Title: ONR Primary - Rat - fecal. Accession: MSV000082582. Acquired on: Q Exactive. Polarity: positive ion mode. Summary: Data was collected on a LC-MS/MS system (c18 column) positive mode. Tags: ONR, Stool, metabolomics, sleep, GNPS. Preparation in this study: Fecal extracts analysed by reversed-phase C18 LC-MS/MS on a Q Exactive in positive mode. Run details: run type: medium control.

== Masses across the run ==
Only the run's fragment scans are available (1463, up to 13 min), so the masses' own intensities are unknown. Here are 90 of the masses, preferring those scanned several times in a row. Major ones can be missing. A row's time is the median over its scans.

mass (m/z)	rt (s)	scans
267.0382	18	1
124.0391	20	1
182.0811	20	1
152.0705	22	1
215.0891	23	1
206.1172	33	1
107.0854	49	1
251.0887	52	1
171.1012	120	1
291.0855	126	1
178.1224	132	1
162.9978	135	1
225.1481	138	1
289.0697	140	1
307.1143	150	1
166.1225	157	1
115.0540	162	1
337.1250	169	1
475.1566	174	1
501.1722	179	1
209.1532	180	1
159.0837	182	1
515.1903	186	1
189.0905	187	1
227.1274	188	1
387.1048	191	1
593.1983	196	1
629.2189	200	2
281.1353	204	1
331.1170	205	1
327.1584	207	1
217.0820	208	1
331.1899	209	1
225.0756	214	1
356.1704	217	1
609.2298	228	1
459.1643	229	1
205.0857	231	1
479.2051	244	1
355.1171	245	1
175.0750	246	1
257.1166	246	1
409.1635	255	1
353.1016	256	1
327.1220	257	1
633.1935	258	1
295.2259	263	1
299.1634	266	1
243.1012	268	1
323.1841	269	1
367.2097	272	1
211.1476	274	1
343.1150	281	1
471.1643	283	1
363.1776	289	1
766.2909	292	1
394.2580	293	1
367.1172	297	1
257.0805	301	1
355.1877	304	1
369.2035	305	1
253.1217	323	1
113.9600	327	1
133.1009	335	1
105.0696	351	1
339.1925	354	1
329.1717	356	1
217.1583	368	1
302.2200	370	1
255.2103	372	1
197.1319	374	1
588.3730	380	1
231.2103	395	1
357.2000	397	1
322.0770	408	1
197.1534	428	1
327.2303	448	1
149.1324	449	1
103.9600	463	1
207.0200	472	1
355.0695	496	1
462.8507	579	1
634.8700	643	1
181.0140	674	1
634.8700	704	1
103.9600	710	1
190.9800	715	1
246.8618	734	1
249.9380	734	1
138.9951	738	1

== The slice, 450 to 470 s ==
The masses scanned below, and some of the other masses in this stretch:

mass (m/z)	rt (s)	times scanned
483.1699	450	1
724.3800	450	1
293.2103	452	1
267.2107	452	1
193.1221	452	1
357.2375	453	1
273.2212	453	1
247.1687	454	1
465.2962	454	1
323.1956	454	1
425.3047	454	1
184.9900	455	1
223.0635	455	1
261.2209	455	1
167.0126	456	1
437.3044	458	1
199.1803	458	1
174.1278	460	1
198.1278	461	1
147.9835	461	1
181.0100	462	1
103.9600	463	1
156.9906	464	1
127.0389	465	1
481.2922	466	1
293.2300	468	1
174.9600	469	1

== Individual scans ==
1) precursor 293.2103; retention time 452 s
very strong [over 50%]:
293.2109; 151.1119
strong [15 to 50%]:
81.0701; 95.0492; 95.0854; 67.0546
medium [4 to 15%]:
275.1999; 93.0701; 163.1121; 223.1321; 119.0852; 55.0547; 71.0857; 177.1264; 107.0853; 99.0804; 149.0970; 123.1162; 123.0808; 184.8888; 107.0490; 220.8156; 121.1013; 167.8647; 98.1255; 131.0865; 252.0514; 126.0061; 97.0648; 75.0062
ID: The ion is C18H29O3+.
Assigned peaks:
  293.2109 = precursor
  275.1999 = C18H27O2+ loss of H2O
  223.1321 = C13H19O3+ loss of C5H10
  177.1264 = C12H17O+
  163.1121 = C11H15O+
  151.1119 = C10H15O+
  149.0970 = C10H13O+
  123.1162 = C9H15+
  123.0808 = C8H11O+
  121.1013 = C9H13+
  119.0852 = C9H11+
  107.0853 = C8H11+
  107.0490 = C7H7O+
  99.0804 = C6H11O+
  97.0648 = C6H9O+
  95.0854 = C7H11+
  95.0492 = C6H7O+
  93.0701 = C7H9+
  81.0701 = C6H9+
  71.0857 = C5H11+
  67.0546 = C5H7+
  55.0547 = C4H7+

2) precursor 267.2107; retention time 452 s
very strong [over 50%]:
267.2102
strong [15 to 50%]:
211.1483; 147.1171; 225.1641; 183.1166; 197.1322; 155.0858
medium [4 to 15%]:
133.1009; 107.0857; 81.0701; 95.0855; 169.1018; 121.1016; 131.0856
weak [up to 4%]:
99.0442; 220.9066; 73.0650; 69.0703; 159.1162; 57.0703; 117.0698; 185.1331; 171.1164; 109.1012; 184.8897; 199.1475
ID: The ion is C20H27+.
Assigned peaks:
  267.2102 = precursor
  225.1641 = C17H21+ loss of C3H6
  211.1483 = C16H19+ loss of C4H8
  199.1475 = C15H19+ loss of C5H8
  197.1322 = C15H17+ loss of C5H10
  185.1331 = C14H17+ loss of C6H10
  183.1166 = C14H15+ loss of C6H12
  171.1164 = C13H15+ loss of C7H12
  169.1018 = C13H13+ loss of C7H14
  159.1162 = C12H15+
  155.0858 = C12H11+
  147.1171 = C11H15+
  133.1009 = C10H13+
  131.0856 = C10H11+
  121.1016 = C9H13+
  117.0698 = C9H9+
  109.1012 = C8H13+
  107.0857 = C8H11+
  95.0855 = C7H11+
  81.0701 = C6H9+
  69.0703 = C5H9+
  57.0703 = C4H9+

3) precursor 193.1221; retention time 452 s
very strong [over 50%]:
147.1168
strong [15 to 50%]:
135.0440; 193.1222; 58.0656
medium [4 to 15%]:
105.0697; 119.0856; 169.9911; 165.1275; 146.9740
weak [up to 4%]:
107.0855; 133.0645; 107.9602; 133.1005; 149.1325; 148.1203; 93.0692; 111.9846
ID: C12H17O2+; most likely C12H16O2 as [M+H]+. No structure assigned.
Assigned peaks:
  193.1222 = precursor
  165.1275 = C11H17O+ loss of CO
  147.1168 = C11H15+ loss of CH2O2
  135.0440 = C8H7O2+ loss of C4H10
  119.0856 = C9H11+ loss of C3H6O2
  105.0697 = C8H9+ loss of C4H8O2
Possible structures for C12H16O2 [M+H]+ (probability):
  0.20 Senkyunolide A, CCCCC1OC(=O)C2=C1CCC=C2
  0.08 5-methyl-2-oxatricyclo[6.3.1.04,12]dodec-7-en-3-one, CC1CC=C2CCCC3OC(=O)C1C23
  0.03 CCC1(C)C2OC(=O)C3C=CCCC321
  0.69 other

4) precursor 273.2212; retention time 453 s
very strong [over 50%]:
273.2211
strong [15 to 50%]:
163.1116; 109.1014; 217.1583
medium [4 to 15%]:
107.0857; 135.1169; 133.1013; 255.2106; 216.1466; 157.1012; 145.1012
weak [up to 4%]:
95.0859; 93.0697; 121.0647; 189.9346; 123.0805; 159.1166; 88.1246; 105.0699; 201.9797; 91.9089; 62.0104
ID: The ion is C19H29O+.
Assigned peaks:
  273.2211 = precursor
  255.2106 = C19H27+ loss of H2O
  217.1583 = C15H21O+ loss of C4H8
  163.1116 = C11H15O+
  159.1166 = C12H15+
  157.1012 = C12H13+
  145.1012 = C11H13+
  135.1169 = C10H15+
  133.1013 = C10H13+
  123.0805 = C8H11O+
  121.0647 = C8H9O+
  109.1014 = C8H13+
  107.0857 = C8H11+
  105.0699 = C8H9+
  95.0859 = C7H11+
  93.0697 = C7H9+

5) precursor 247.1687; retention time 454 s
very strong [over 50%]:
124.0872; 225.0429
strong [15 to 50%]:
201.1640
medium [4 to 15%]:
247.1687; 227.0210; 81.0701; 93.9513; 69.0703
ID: Ion formula probably C16H23O2+. This scan alone may not settle the call.

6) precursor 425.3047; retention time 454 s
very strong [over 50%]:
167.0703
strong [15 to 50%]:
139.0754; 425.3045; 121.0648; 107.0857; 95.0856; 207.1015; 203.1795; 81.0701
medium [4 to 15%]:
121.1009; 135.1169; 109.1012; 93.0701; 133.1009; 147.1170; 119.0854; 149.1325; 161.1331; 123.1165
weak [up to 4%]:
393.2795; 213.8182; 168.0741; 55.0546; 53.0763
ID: The ion is C28H41O3+. Class: Prenol lipids.
Assigned peaks:
  425.3045 = precursor
  207.1015 = C12H15O3+
  203.1795 = C15H23+
  167.0703 = C9H11O3+
  161.1331 = C12H17+
  149.1325 = C11H17+
  147.1170 = C11H15+
  139.0754 = C8H11O2+
  135.1169 = C10H15+
  133.1009 = C10H13+
  123.1165 = C9H15+
  121.1009 = C9H13+
  121.0648 = C8H9O+
  119.0854 = C9H11+
  109.1012 = C8H13+
  107.0857 = C8H11+
  95.0856 = C7H11+
  93.0701 = C7H9+
  81.0701 = C6H9+

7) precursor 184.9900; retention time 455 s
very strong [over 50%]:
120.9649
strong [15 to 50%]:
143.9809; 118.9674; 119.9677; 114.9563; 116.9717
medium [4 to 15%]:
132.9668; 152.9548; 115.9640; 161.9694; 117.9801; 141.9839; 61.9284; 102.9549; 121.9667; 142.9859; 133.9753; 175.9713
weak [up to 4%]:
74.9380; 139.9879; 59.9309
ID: Likely inorganic or metal-containing ion.

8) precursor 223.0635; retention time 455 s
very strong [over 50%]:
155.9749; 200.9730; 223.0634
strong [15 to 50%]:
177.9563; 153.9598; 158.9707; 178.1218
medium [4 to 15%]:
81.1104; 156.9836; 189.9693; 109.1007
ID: Likely inorganic or metal-containing ion.

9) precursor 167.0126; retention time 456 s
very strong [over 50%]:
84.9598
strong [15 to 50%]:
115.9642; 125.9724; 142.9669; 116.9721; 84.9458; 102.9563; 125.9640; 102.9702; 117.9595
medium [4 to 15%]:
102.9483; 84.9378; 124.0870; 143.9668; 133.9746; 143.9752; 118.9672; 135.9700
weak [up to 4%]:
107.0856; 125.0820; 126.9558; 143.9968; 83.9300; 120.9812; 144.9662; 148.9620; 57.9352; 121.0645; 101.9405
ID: Likely inorganic or metal-containing ion.

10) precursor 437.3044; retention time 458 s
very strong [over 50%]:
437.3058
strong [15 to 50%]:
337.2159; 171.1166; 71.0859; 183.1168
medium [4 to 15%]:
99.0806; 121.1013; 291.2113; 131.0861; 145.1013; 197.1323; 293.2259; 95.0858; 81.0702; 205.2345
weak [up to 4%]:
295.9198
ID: Level 4: C29H41O3+.
Assigned peaks:
  437.3058 = precursor
  337.2159 = C23H29O2+
  293.2259 = C22H29+
  291.2113 = C22H27+
  197.1323 = C15H17+
  183.1168 = C14H15+
  171.1166 = C13H15+
  145.1013 = C11H13+
  131.0861 = C10H11+
  121.1013 = C9H13+
  99.0806 = C6H11O+
  95.0858 = C7H11+
  81.0702 = C6H9+
  71.0859 = C5H11+

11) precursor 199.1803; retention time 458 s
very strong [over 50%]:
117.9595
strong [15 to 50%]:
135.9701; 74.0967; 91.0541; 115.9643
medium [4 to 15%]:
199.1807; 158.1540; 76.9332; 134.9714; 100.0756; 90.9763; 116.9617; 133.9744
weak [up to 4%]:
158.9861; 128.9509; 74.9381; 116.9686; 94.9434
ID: C11H23N2O+; most likely C11H22N2O as [M+H]+. No structure assigned. Some main peaks are unassigned, so the spectrum may be mixed.

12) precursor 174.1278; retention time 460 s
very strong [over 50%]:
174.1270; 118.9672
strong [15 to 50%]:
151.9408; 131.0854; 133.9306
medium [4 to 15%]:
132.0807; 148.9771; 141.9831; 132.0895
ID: The ion is C12H16N+. This scan alone may not settle the call.

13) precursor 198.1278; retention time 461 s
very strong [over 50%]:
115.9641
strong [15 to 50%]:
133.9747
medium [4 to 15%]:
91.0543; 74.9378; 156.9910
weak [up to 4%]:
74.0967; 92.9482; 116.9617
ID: The ion is C14H16N+. Some main peaks are unassigned, so the spectrum may be mixed.

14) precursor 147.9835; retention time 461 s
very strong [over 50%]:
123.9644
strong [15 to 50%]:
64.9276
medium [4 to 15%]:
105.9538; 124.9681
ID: Likely inorganic or metal-containing ion.

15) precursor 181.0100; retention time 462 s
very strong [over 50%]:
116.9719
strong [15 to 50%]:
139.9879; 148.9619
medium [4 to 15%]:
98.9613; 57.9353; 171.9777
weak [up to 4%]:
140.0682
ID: Likely inorganic or metal-containing ion.

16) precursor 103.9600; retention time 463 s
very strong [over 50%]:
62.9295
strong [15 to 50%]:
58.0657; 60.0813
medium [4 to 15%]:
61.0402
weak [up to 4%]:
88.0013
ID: Likely inorganic or metal-containing ion. This scan alone may not settle the call.

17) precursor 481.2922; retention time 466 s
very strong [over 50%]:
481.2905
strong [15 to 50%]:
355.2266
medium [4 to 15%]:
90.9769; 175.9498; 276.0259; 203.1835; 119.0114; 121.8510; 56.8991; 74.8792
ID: The ion is C28H42NaO5+. This scan alone may not settle the call.

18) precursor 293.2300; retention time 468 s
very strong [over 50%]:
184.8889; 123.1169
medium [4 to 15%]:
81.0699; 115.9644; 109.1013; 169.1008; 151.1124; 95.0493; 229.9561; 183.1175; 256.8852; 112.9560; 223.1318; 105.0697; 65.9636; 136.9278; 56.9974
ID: Fragments with one fitting formula: 123.1169 C9H15+, 109.1013 C8H13+, 105.0697 C8H9+, 81.0699 C6H9+, 56.9974 C2HO2+.

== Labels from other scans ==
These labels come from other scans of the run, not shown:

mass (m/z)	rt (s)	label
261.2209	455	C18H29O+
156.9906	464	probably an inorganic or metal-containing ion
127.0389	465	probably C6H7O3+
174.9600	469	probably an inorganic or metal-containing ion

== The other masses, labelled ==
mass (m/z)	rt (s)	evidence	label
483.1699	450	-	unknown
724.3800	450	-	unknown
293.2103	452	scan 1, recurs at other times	C18H29O3+ (perhaps background, or a peak's tail)
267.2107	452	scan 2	C20H27+
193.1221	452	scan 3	probably C12H16O2 [M+H]+
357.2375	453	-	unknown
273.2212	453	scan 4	C19H29O+
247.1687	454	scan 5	tentatively C16H23O2+
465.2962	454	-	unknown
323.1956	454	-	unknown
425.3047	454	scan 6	C28H41O3+
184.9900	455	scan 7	probably an inorganic or metal-containing ion
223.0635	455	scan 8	probably an inorganic or metal-containing ion
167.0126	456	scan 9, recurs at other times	probably an inorganic or metal-containing ion (perhaps background, or a peak's tail)
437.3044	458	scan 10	C29H41O3+
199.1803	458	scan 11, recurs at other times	probably C11H22N2O [M+H]+ (the spectrum may be mixed) (perhaps background, or a peak's tail)
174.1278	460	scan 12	probably C12H16N+
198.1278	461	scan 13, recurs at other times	probably C14H16N+ (the spectrum may be mixed) (perhaps background, or a peak's tail)
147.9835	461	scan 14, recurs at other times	probably an inorganic or metal-containing ion (perhaps background, or a peak's tail)
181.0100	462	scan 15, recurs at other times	probably an inorganic or metal-containing ion (perhaps background, or a peak's tail)
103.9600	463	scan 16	probably an inorganic or metal-containing ion
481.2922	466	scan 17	probably C28H42NaO5+
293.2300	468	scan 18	unknown